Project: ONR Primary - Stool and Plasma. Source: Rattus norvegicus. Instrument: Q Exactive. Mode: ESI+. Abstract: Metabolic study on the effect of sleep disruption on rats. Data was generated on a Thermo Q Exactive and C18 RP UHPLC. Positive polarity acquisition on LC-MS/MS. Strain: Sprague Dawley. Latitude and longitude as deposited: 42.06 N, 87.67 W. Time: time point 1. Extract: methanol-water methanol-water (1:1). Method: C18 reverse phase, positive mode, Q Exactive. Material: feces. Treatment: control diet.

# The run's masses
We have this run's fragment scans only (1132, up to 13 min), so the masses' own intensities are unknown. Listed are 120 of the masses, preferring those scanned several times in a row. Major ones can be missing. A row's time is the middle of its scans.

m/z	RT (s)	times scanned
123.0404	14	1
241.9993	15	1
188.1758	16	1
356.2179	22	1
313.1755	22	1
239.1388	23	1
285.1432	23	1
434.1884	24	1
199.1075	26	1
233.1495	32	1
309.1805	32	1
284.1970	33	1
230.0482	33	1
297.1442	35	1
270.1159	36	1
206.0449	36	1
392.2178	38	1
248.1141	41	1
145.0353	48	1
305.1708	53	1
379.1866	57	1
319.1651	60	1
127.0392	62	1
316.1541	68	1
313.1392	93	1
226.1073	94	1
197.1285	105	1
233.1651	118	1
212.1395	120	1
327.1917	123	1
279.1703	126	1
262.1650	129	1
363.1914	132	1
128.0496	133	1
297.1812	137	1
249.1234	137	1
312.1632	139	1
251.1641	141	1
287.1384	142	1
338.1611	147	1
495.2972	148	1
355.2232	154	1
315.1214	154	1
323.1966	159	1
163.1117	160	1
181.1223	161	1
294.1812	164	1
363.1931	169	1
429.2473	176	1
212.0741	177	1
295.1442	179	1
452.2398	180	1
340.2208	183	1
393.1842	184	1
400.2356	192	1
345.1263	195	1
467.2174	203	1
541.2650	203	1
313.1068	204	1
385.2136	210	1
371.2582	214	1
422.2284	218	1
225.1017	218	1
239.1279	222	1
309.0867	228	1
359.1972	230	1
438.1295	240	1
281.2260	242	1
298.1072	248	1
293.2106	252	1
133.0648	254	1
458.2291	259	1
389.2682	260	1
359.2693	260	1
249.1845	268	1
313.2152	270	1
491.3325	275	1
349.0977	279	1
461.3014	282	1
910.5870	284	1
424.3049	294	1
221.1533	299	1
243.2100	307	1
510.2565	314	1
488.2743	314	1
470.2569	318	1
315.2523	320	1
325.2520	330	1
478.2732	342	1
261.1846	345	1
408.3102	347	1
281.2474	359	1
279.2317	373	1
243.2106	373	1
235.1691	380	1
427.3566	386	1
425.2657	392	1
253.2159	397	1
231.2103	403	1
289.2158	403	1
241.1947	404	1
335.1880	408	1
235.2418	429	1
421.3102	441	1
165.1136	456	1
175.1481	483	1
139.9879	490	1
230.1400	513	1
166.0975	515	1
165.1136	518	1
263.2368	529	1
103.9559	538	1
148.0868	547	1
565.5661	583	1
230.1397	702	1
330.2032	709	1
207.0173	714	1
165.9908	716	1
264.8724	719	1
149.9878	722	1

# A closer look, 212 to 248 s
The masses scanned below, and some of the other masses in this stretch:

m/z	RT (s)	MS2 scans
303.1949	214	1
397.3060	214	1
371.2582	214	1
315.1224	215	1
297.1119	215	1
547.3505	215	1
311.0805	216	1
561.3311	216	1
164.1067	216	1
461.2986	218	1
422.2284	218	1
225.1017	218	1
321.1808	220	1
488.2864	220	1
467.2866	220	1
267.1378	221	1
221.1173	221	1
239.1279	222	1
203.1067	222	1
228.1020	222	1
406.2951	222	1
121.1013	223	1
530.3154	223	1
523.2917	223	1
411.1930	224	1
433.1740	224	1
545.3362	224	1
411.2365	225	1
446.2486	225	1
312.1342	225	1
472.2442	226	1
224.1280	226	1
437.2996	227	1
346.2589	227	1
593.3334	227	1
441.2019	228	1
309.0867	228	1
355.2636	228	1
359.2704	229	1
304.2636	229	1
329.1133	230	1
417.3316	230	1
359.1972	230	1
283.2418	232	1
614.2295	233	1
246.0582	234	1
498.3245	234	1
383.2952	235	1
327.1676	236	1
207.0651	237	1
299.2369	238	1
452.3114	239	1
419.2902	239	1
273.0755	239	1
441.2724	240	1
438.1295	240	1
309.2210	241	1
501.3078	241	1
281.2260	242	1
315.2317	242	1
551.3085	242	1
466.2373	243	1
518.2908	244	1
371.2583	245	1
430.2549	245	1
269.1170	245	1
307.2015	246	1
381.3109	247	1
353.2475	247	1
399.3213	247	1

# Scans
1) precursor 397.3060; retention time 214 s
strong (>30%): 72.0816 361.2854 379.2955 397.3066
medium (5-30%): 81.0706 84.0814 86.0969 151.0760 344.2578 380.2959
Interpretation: C22H41N2O4+; most likely C22H40N2O4 as [M+H]+. No structure assigned.
Assigned peaks: 72.0816 C4H10N+; 81.0706 C6H9+; 84.0814 C5H10N+; 86.0969 C5H12N+; 151.0760 C9H11O2+; 344.2578 C22H34NO2+ loss of 2 H2O + NH3; 361.2854 C22H37N2O2+ loss of 2 H2O; 379.2955 C22H39N2O3+ loss of H2O; 397.3066 precursor

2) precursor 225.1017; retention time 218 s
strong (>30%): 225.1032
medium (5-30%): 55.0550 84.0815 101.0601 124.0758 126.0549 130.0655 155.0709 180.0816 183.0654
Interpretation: Tentative composition C14H13N2O+. This scan alone may not settle the call.

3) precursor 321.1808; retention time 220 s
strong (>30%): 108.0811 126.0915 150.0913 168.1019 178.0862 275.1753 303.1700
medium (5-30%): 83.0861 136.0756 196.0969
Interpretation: C17H25N2O4+; most likely C17H24N2O4 as [M+H]+. No structure assigned.
Assigned peaks: 83.0861 C6H11+; 108.0811 C7H10N+; 126.0915 C7H12NO+ loss of C10H13NO3; 136.0756 C8H10NO+ loss of C9H15NO3; 150.0913 C9H12NO+ loss of C8H13NO3; 168.1019 C9H14NO2+ loss of C8H11NO2; 178.0862 C10H12NO2+ loss of C7H13NO2; 196.0969 C10H14NO3+ loss of C7H11NO; 275.1753 C16H23N2O2+ loss of CH2O2; 303.1700 C17H23N2O3+ loss of H2O

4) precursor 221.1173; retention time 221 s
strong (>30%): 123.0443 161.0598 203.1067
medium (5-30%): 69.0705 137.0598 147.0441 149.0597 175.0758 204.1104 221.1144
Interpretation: Composition C13H17O3+; not identified further.
Assigned peaks: 69.0705 C5H9+ loss of C8H8O3; 123.0443 C7H7O2+ loss of C6H10O; 137.0598 C8H9O2+ loss of C5H8O; 147.0441 C9H7O2+ loss of C4H10O; 149.0597 C9H9O2+ loss of C4H8O; 161.0598 C10H9O2+ loss of C3H8O; 175.0758 C11H11O2+ loss of C2H6O; 203.1067 C13H15O2+ loss of H2O

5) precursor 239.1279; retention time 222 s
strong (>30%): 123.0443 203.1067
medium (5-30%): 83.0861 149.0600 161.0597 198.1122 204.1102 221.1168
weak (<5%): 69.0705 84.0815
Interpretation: C13H19O4+; most likely C13H18O4 as [M+H]+. No structure assigned.
Ranked candidates for C13H18O4 [M+H]+: 7-(3,5-dihydroxyphenyl)heptanoic acid, O=C(O)CCCCCCc1cc(O)cc(O)c1 (in silico): 0.19; none of these: 0.81
Assigned peaks: 69.0705 C5H9+ loss of C8H10O4; 83.0861 C6H11+ loss of C7H8O4; 123.0443 C7H7O2+ loss of C6H12O2; 149.0600 C9H9O2+ loss of C4H10O2; 161.0597 C10H9O2+; 203.1067 C13H15O2+ loss of 2 H2O; 221.1168 C13H17O3+ loss of H2O

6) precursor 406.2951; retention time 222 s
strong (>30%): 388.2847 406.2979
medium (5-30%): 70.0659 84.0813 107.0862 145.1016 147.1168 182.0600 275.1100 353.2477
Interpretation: Composition C24H40NO4+; not identified further.
Assigned peaks: 70.0659 C4H8N+; 84.0813 C5H10N+; 107.0862 C8H11+; 145.1016 C11H13+; 147.1168 C11H15+; 182.0600 C12H8NO+; 353.2477 C24H33O2+ loss of 2 H2O + NH3; 388.2847 C24H38NO3+ loss of H2O; 406.2979 precursor

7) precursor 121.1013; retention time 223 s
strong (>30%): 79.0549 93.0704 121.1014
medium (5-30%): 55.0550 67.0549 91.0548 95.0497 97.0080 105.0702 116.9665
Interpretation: Composition C9H13+; not identified further. Possibly formed in the source.
Assigned peaks: 55.0550 C4H7+ loss of C5H6; 67.0549 C5H7+ loss of C4H6; 79.0549 C6H7+ loss of C3H6; 91.0548 C7H7+ loss of C2H6; 93.0704 C7H9+ loss of C2H4; 105.0702 C8H9+ loss of CH4; 121.1014 precursor

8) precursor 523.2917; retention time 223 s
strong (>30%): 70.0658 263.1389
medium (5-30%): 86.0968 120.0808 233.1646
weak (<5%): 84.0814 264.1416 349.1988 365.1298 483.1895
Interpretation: C29H39N4O5+; most likely C29H38N4O5 as [M+H]+. No structure assigned.
Ranked candidates for C29H38N4O5 [M+H]+: CCC(C)C(NC(=O)C(N)Cc1ccccc1)C(=O)N1CCCC1C(=O)NC(Cc1ccccc1)C(=O)O (in silico): 0.05; CC(C)CC(N)C(=O)NC(Cc1ccccc1)C(=O)N1CCCC1C(=O)NC(Cc1ccccc1)C(=O)O (in silico): 0.05; CC(C)CC(NC(=O)C(N)Cc1ccccc1)C(=O)N1CCCC1C(=O)NC(Cc1ccccc1)C(=O)O (in silico): 0.03; none of these: 0.87
Assigned peaks: 70.0658 C4H8N+; 84.0814 C5H10N+; 86.0968 C5H12N+; 120.0808 C8H10N+; 233.1646 C14H21N2O+; 263.1389 C14H19N2O3+

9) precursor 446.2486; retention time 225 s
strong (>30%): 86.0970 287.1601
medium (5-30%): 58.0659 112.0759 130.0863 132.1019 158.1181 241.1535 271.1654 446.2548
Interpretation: C20H36N3O8+; most likely C20H35N3O8 as [M+H]+. No structure assigned.
Assigned peaks: 58.0659 C3H8N+; 86.0970 C5H12N+; 112.0759 C6H10NO+; 130.0863 C6H12NO2+; 132.1019 C6H14NO2+; 158.1181 C8H16NO2+; 271.1654 C13H23N2O4+ loss of C7H13NO4; 287.1601 C13H23N2O5+ loss of C7H13NO3; 446.2548 precursor

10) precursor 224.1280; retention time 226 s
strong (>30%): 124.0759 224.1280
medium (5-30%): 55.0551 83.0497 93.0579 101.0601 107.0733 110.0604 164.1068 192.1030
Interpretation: Composition C12H18NO3+; not identified further.
Assigned peaks: 55.0551 C4H7+ loss of C8H11NO3; 83.0497 C5H7O+ loss of C7H11NO2; 93.0579 C6H7N+•; 101.0601 C5H9O2+ loss of C7H9NO; 110.0604 C6H8NO+ loss of C6H10O2; 124.0759 C7H10NO+ loss of C5H8O2; 164.1068 C10H14NO+ loss of C2H4O2; 192.1030 C11H14NO2+ loss of CH4O; 224.1280 precursor

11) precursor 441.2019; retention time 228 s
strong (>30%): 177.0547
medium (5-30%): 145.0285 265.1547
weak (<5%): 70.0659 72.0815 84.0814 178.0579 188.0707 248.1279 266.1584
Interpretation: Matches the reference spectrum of Diferuloyl putrescine. Formula C24H28N2O6, ion [M+H]+, structure COc1cc(C=CC(=O)NCCCCNC(=O)C=Cc2ccc(O)c(OC)c2)ccc1O.
Assigned peaks: 145.0285 C9H5O2+; 177.0547 C10H9O3+ feruloyl acylium; 248.1279 C14H18NO3+ from *CCCCNC(=O)C=Cc1ccc(O)c(OC)c1; 265.1547 C14H21N2O3+ from *NCCCCNC(=O)C=Cc1ccc(O)c(OC)c1

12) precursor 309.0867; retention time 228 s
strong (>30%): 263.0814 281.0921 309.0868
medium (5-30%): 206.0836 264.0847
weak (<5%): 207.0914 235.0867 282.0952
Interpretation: Composition C17H13N2O4+; not identified further.
Assigned peaks: 263.0814 C16H11N2O2+ loss of CH2O2; 281.0921 C16H13N2O3+ loss of CO; 309.0868 precursor

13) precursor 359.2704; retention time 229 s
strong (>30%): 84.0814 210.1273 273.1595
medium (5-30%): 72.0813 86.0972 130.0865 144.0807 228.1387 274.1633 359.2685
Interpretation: Tentative formulas, best first: C22H35N2O2+, score 0.15. Fragments with one fitting formula: 144.0807 C10H10N+, 130.0865 C6H12NO2+, 86.0972 C5H12N+, 84.0814 C5H10N+, 72.0813 C4H10N+. Often a marker: 84.0814 (lysine or pipecolate immonium); isomers are possible.

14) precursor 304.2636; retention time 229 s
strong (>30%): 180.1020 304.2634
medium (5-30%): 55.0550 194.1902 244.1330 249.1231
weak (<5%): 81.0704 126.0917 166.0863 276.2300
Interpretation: Tentative composition C20H34NO+. This scan alone may not settle the call.

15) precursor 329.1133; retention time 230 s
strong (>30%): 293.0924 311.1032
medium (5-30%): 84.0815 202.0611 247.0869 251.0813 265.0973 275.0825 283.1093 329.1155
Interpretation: C17H17N2O5+; most likely C17H16N2O5 as [M+H]+. No structure assigned. Class: Harmala alkaloids.
Ranked candidates for C17H16N2O5 [M+H]+: O=C(O)c1cc2c([nH]c3ccccc32)c(C(=O)CCC(O)CO)n1 (in silico): 0.17; none of these: 0.83
Assigned peaks: 84.0815 C5H10N+; 247.0869 C16H11N2O+; 251.0813 C15H11N2O2+ loss of C2H6O3; 265.0973 C16H13N2O2+ loss of CH2O2 + H2O; 275.0825 C17H11N2O2+ loss of 3 H2O; 283.1093 C16H15N2O3+ loss of CH2O2; 293.0924 C17H13N2O3+ loss of 2 H2O; 311.1032 C17H15N2O4+ loss of H2O; 329.1155 precursor

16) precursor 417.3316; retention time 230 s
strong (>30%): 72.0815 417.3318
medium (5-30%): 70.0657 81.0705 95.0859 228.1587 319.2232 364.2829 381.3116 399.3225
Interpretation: Composition C22H45N2O5+; not identified further.
Assigned peaks: 70.0657 C4H8N+; 72.0815 C4H10N+; 81.0705 C6H9+; 95.0859 C7H11+; 319.2232 C15H31N2O5+ loss of C7H14; 381.3116 C22H41N2O3+ loss of 2 H2O; 399.3225 C22H43N2O4+ loss of H2O; 417.3318 precursor

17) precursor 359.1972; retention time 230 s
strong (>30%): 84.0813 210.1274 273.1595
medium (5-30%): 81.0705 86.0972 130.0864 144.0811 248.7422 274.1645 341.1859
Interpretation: Composition C20H27N2O4+; not identified further.
Assigned peaks: 81.0705 C6H9+; 84.0813 C5H10N+; 86.0972 C5H12N+; 130.0864 C6H12NO2+; 144.0811 C10H10N+; 210.1274 C15H16N+ loss of C5H11NO4; 273.1595 C16H21N2O2+ loss of C4H6O2; 341.1859 C20H25N2O3+ loss of H2O

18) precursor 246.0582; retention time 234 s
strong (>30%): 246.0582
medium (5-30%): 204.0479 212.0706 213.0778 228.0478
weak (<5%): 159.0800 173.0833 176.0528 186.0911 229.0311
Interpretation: Composition C13H12NO2S+; not identified further.
Assigned peaks: 159.0800 C11H11O+ loss of C2HNOS; 173.0833 C11H11NO+•; 176.0528 C10H10NS+ loss of C3H2O2; 186.0911 C12H12NO+ loss of COS; 204.0479 C11H10NOS+ loss of C2H2O; 212.0706 C13H10NO2+ loss of H2S; 213.0778 C13H11NO2+•; 228.0478 C13H10NOS+ loss of H2O; 246.0582 precursor

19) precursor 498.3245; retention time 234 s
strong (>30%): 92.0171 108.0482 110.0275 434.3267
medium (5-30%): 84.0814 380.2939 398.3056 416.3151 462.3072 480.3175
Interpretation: C27H48NO5S+; most likely C27H47NO5S as [M+H]+. No structure assigned.
Ranked candidates for C27H47NO5S [M+H]+: CC(CCC(=O)NCCS(C)=O)C1CCC2C3C(O)CC4CC(O)CCC4(C)C3CC(O)C12C: 0.15; CC(CCC(=O)NCCS(C)=O)C1CCC2C3C(O)C(O)C4CC(O)CCC4(C)C3CCC12C (in silico): 0.07; none of these: 0.78
Assigned peaks: 84.0814 C5H10N+; 92.0171 C2H6NOS+; 108.0482 C3H10NOS+; 110.0275 C2H8NO2S+; 380.2939 C26H38NO+; 398.3056 C26H40NO2+; 416.3151 C26H42NO3+; 434.3267 C26H44NO4+ loss of CH4OS

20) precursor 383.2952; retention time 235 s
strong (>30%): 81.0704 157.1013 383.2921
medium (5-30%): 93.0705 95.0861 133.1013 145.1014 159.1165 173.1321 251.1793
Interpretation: Fragments with one fitting formula: 173.1321 C13H17+, 159.1165 C12H15+, 157.1013 C12H13+, 145.1014 C11H13+, 133.1013 C10H13+, 95.0861 C7H11+, 93.0705 C7H9+, 81.0704 C6H9+.

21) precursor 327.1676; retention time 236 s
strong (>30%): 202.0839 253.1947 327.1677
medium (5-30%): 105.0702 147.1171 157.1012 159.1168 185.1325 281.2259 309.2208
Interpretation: Tentative composition C17H24N2NaO3+. This scan alone may not settle the call.
Assigned peaks: 105.0702 C8H9+; 147.1171 C11H15+ loss of C6H9N2NaO3; 157.1012 C12H13+ loss of C5H11N2NaO3; 159.1168 C12H15+ loss of C5H9N2NaO3; 185.1325 C14H17+ loss of C3H7N2NaO3; 202.0839 C10H13NNaO2+ loss of C7H11NO; 327.1677 precursor

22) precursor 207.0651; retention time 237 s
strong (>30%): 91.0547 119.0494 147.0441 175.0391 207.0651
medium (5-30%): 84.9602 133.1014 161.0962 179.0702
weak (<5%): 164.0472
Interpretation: Neutral formula C11H12O5 ([M+H-H2O]+); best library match Sinapic acid, SMILES COc1cc(C=CC(=O)O)cc(OC)c1O.
Assigned peaks: 91.0547 C7H7+ benzyl/tropylium; 119.0494 C8H7O+ loss of C3H4O3; 147.0441 C9H7O2+ coumaroyl acylium; 175.0391 C10H7O3+ loss of CH4O; 179.0702 C10H11O3+ loss of CO; 207.0651 precursor

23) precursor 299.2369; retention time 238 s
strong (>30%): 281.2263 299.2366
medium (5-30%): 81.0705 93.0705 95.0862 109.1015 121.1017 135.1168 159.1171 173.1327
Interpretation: Level 4: C21H31O+.
Assigned peaks: 81.0705 C6H9+; 93.0705 C7H9+; 95.0862 C7H11+; 109.1015 C8H13+ loss of C13H18O; 121.1017 C9H13+ loss of C12H18O; 135.1168 C10H15+ loss of C11H16O; 159.1171 C12H15+ loss of C9H16O; 173.1327 C13H17+ loss of C8H14O; 281.2263 C21H29+ loss of H2O; 299.2366 precursor

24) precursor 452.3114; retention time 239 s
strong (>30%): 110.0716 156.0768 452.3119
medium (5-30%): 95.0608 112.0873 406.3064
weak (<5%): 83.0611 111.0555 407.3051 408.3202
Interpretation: C24H42N3O5+; most likely C24H41N3O5 as [M+H]+. No structure assigned.
Ranked candidates for C24H41N3O5 [M+H]+: O=C(O)CCCCCCCCCCCCCCCCC(=O)NC(Cc1cnc[nH]1)C(=O)O (in silico): 0.09; O=C(CCCCCCCC1OC1CCCCCCCCO)NC(Cc1cnc[nH]1)C(=O)O (in silico): 0.05; none of these: 0.86
Assigned peaks: 83.0611 C4H7N2+; 95.0608 C5H7N2+; 110.0716 C5H8N3+; 112.0873 C5H10N3+; 156.0768 C6H10N3O2+; 406.3064 C23H40N3O3+ loss of CH2O2; 452.3119 precursor

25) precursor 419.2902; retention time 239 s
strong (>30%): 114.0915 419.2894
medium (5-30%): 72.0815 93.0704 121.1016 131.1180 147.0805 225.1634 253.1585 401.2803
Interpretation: Composition C24H39N2O4+; not identified further.
Assigned peaks: 72.0815 C4H10N+; 93.0704 C7H9+; 114.0915 C6H12NO+; 121.1016 C9H13+; 131.1180 C6H15N2O+; 147.0805 C10H11O+; 225.1634 C17H21+ loss of C7H18N2O4; 401.2803 C24H37N2O3+ loss of H2O; 419.2894 precursor

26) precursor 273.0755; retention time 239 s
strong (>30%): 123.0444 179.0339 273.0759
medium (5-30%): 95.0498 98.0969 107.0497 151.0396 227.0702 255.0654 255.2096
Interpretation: Tentatively BIDD:ER0071, O=C1c2c(O)cc(O)cc2OCC1c1ccc(O)cc1 (C15H12O5, [M+H]+). Class: Isoflavonoids.
Ranked candidates for C15H12O5 [M+H]+: BIDD:ER0071, O=C1c2c(O)cc(O)cc2OCC1c1ccc(O)cc1: 0.50; 6-Hydroxydihydrodaidzein, O=C1c2cc(O)c(O)cc2OCC1c1ccc(O)cc1: 0.18; 8-Hydroxydihydrodaidzein, O=C1c2ccc(O)c(O)c2OCC1c1ccc(O)cc1: 0.05; 7,8-dihydroxy-3-(4-hydroxyphenyl)-3,4-dihydrochromen-2-one, O=C1Oc2c(ccc(O)c2O)CC1c1ccc(O)cc1: 0.04; none of these: 0.23
Assigned peaks: 95.0498 C6H7O+ loss of C9H6O4; 107.0497 C7H7O+ loss of C8H6O4; 123.0444 C7H7O2+ loss of C8H6O3; 151.0396 C8H7O3+ loss of C7H6O2; 179.0339 C9H7O4+ loss of C6H6O; 227.0702 C14H11O3+ loss of CH2O2; 255.0654 C15H11O4+ loss of H2O; 273.0759 precursor

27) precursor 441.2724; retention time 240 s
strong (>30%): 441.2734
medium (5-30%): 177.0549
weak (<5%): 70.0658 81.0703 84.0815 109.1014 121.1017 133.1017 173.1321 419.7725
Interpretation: Tentative composition C24H38N2NaO4+. This scan alone may not settle the call.
Ranked candidates for C24H38N2O4 [M+Na]+: CCCCCCCCCC(=O)NCCCCNC(=O)C=Cc1ccc(O)c(OC)c1 (in silico): 0.12; none of these: 0.88
Assigned peaks: 70.0658 C4H8N+; 81.0703 C6H9+; 84.0815 C5H10N+; 109.1014 C8H13+; 121.1017 C9H13+; 133.1017 C10H13+; 173.1321 C13H17+; 177.0549 C10H9O3+; 441.2734 precursor

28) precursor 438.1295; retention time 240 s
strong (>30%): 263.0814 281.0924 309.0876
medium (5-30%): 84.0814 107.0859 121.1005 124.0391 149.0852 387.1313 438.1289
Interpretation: C22H20N3O7+; most likely C22H19N3O7 as [M+H]+. No structure assigned. This scan alone may not settle the call.
Ranked candidates for C22H19N3O7 [M+H]+: O=C(O)CCC(NC(=O)c1cc2c([nH]c3ccccc32)c(-c2ccc(CO)o2)n1)C(=O)O (in silico): 0.17; none of these: 0.83
Assigned peaks: 84.0814 C5H10N+; 107.0859 C8H11+; 121.1005 C9H13+; 124.0391 C6H6NO2+; 263.0814 C16H11N2O2+ loss of C6H9NO5; 281.0924 C16H13N2O3+ loss of C6H7NO4; 309.0876 C17H13N2O4+ loss of C5H7NO3; 438.1289 precursor

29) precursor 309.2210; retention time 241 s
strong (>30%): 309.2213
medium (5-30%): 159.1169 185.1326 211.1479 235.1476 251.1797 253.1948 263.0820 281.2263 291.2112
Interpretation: Composition C22H29O+; not identified further.
Assigned peaks: 159.1169 C12H15+ loss of C10H14O; 185.1326 C14H17+ loss of C8H12O; 211.1479 C16H19+ loss of C6H10O; 235.1476 C18H19+ loss of C4H10O; 251.1797 C19H23+ loss of C3H6O; 253.1948 C19H25+ loss of C3H4O; 281.2263 C21H29+ loss of CO; 291.2112 C22H27+ loss of H2O; 309.2213 precursor

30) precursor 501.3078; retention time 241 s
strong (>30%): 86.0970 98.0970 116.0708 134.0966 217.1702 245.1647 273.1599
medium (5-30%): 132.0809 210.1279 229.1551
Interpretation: Fragments with one fitting formula: 134.0966 C9H12N+, 132.0809 C9H10N+, 116.0708 C5H10NO2+, 98.0970 C6H12N+, 86.0970 C5H12N+. Often a marker: 86.0970 (leucine or isoleucine immonium); isomers are possible.

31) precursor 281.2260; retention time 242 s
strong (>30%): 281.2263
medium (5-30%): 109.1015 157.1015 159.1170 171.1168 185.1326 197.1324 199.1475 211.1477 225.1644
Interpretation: Composition C21H29+; not identified further.
Assigned peaks: 109.1015 C8H13+ loss of C13H16; 157.1015 C12H13+ loss of C9H16; 159.1170 C12H15+ loss of C9H14; 171.1168 C13H15+ loss of C8H14; 185.1326 C14H17+ loss of C7H12; 197.1324 C15H17+ loss of C6H12; 199.1475 C15H19+ loss of C6H10; 211.1477 C16H19+ loss of C5H10; 225.1644 C17H21+ loss of C4H8; 281.2263 precursor

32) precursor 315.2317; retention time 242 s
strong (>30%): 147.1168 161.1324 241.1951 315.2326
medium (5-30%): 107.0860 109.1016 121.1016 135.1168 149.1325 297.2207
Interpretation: Composition C21H31O2+; not identified further.
Assigned peaks: 107.0860 C8H11+; 109.1016 C8H13+; 121.1016 C9H13+ loss of C12H18O2; 135.1168 C10H15+ loss of C11H16O2; 147.1168 C11H15+ loss of C10H16O2; 149.1325 C11H17+ loss of C10H14O2; 161.1324 C12H17+ loss of C9H14O2; 241.1951 C18H25+ loss of C3H6O2; 297.2207 C21H29O+ loss of H2O; 315.2326 precursor

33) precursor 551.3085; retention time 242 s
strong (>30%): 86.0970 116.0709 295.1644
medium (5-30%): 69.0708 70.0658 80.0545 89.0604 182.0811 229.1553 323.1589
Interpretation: Fragments with one fitting formula: 116.0709 C5H10NO2+, 89.0604 C4H9O2+, 86.0970 C5H12N+, 70.0658 C4H8N+. Often a marker: 86.0970 (leucine or isoleucine immonium), 70.0658 (proline immonium); isomers are possible.

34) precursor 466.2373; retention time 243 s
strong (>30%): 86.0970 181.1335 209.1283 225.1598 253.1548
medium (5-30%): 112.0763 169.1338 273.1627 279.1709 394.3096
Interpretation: Tentative formulas, best first: C23H36N3O5S+, score 0.09. Fragments with one fitting formula: 169.1338 C9H17N2O+, 112.0763 C6H10NO+, 86.0970 C5H12N+. Often a marker: 86.0970 (leucine or isoleucine immonium); isomers are possible.

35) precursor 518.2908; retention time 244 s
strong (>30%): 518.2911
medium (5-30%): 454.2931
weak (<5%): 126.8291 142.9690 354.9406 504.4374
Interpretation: Tentative composition C27H45NNaO5S+.
Assigned peaks: 454.2931 C26H41NNaO4+ loss of CH4OS; 518.2911 precursor

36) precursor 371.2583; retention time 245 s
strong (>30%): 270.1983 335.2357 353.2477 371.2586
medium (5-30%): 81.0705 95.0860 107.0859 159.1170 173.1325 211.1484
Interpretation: C24H35O3+; most likely C24H38O5 as [M+H-2H2O]+. No structure assigned.
Ranked candidates for C24H38O5 [M+H-2H2O]+: CC(CCC(=O)O)C1CCC2C3C(=CC(O)C12C)C1(C)CCC(O)CC1CC3O: 0.12; CC(CCC(=O)O)C1CCC2C3C(=O)C(O)C4CC(O)CCC4(C)C3CCC12C: 0.10; CC(CCC(=O)O)C1CCC2C3C(O)C=C4CC(O)CCC4(C)C3C(O)CC12C: 0.03; none of these: 0.75
Assigned peaks: 81.0705 C6H9+; 95.0860 C7H11+; 107.0859 C8H11+; 159.1170 C12H15+; 173.1325 C13H17+ loss of C11H18O3; 211.1484 C16H19+ loss of C8H16O3; 270.1983 C19H26O+•; 353.2477 C24H33O2+ loss of H2O; 371.2586 precursor

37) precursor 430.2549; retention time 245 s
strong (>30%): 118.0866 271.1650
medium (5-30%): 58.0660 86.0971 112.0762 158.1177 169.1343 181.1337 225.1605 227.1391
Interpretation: Tentative formulas, best first: C20H36N3O7+, score 0.29. Fragments with one fitting formula: 169.1343 C9H17N2O+, 158.1177 C8H16NO2+, 118.0866 C5H12NO2+, 112.0762 C6H10NO+, 86.0971 C5H12N+.

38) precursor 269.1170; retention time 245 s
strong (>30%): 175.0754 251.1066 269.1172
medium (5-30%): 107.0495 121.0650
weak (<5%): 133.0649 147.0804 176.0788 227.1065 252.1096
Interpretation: Composition C17H17O3+; not identified further.
Assigned peaks: 107.0495 C7H7O+ loss of C10H10O2; 121.0650 C8H9O+ loss of C9H8O2; 133.0649 C9H9O+ loss of C8H8O2; 175.0754 C11H11O2+ loss of C6H6O; 251.1066 C17H15O2+ loss of H2O; 269.1172 precursor

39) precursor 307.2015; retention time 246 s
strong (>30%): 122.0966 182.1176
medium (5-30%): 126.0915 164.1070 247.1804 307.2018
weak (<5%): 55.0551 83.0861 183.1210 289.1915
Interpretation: Tentative composition C17H27N2O3+.
Assigned peaks: 83.0861 C6H11+; 122.0966 C8H12N+ loss of C9H15NO3; 126.0915 C7H12NO+ loss of C10H15NO2; 164.1070 C10H14NO+ loss of C7H13NO2; 182.1176 C10H16NO2+ loss of C7H11NO; 247.1804 C15H23N2O+ loss of C2H4O2; 307.2018 precursor

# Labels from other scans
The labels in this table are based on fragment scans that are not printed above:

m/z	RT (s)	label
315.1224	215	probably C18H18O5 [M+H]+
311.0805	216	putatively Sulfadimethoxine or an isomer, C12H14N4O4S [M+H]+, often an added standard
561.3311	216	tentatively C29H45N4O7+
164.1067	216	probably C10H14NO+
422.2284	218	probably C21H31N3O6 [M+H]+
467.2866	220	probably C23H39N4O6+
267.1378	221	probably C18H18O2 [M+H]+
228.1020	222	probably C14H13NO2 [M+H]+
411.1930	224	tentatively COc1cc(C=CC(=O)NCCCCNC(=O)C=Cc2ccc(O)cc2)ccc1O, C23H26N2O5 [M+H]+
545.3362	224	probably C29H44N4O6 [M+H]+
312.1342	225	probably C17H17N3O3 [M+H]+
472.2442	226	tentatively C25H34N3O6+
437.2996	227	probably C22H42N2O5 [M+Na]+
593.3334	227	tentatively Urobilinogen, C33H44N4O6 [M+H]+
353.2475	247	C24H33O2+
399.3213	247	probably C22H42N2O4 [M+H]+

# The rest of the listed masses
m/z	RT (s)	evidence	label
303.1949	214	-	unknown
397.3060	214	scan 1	probably C22H40N2O4 [M+H]+
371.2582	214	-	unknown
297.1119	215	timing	probably [M+H-H2O]+ of the molecule that gives 315.1224 (C18H18O5)
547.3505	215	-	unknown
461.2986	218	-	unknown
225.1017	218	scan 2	tentatively C14H13N2O+
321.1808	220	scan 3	probably C17H24N2O4 [M+H]+
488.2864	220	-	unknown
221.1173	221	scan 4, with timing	probably [M+H-H2O]+ of the molecule that gives 239.1279 (C13H18O4)
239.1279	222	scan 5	probably C13H18O4 [M+H]+
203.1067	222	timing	probably [M+H-2H2O]+ of the molecule that gives 239.1279 (C13H18O4)
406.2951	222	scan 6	C24H40NO4+
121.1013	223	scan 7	C9H13+
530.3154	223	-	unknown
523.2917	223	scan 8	probably C29H38N4O5 [M+H]+
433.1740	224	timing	probably [M+Na]+ of the molecule that gives 411.1930 (C23H26N2O5)
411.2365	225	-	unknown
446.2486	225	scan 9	probably C20H35N3O8 [M+H]+
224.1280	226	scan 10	C12H18NO3+
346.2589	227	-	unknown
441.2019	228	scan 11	putatively Diferuloyl putrescine, C24H28N2O6 [M+H]+
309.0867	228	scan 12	C17H13N2O4+
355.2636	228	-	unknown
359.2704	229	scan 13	unknown
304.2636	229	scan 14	tentatively C20H34NO+
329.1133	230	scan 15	probably C17H16N2O5 [M+H]+
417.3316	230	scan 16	C22H45N2O5+
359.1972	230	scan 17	C20H27N2O4+
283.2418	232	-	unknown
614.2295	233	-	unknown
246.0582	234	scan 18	C13H12NO2S+
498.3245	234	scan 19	probably C27H47NO5S [M+H]+
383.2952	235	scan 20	unknown
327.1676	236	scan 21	tentatively C17H24N2NaO3+
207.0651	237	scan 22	putatively Sinapic acid, C11H12O5 [M+H-H2O]+
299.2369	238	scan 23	C21H31O+
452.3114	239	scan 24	probably C24H41N3O5 [M+H]+
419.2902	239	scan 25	C24H39N2O4+
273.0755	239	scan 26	tentatively BIDD:ER0071, C15H12O5 [M+H]+
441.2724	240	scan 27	tentatively C24H38N2NaO4+
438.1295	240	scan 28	probably C22H19N3O7 [M+H]+
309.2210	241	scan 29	C22H29O+
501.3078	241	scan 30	unknown
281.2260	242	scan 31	C21H29+
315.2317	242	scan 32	C21H31O2+
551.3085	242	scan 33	unknown
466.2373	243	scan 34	unknown
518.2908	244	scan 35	tentatively C27H45NNaO5S+
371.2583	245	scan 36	probably C24H38O5 [M+H-2H2O]+
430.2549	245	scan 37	unknown
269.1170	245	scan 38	C17H17O3+
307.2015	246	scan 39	tentatively C17H27N2O3+
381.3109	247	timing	probably [M+H-H2O]+ of the molecule that gives 399.3213 (C22H42N2O4)

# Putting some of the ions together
- At 215 s, 2 masses probably come from one molecule, C18H18O5: 315.1224 [M+H]+ and 297.1119 [M+H-H2O]+.
- At 222 s, 3 masses probably come from one molecule, C13H18O4: 239.1279 [M+H]+, 221.1173 [M+H-H2O]+ and 203.1067 [M+H-2H2O]+.
- At 224 s, 2 masses probably come from one molecule, tentatively COc1cc(C=CC(=O)NCCCCNC(=O)C=Cc2ccc(O)cc2)ccc1O (C23H26N2O5): 411.1930 [M+H]+ and 433.1740 [M+Na]+.
- At 247 s, 2 masses probably come from one molecule, C22H42N2O4: 399.3213 [M+H]+ and 381.3109 [M+H-H2O]+.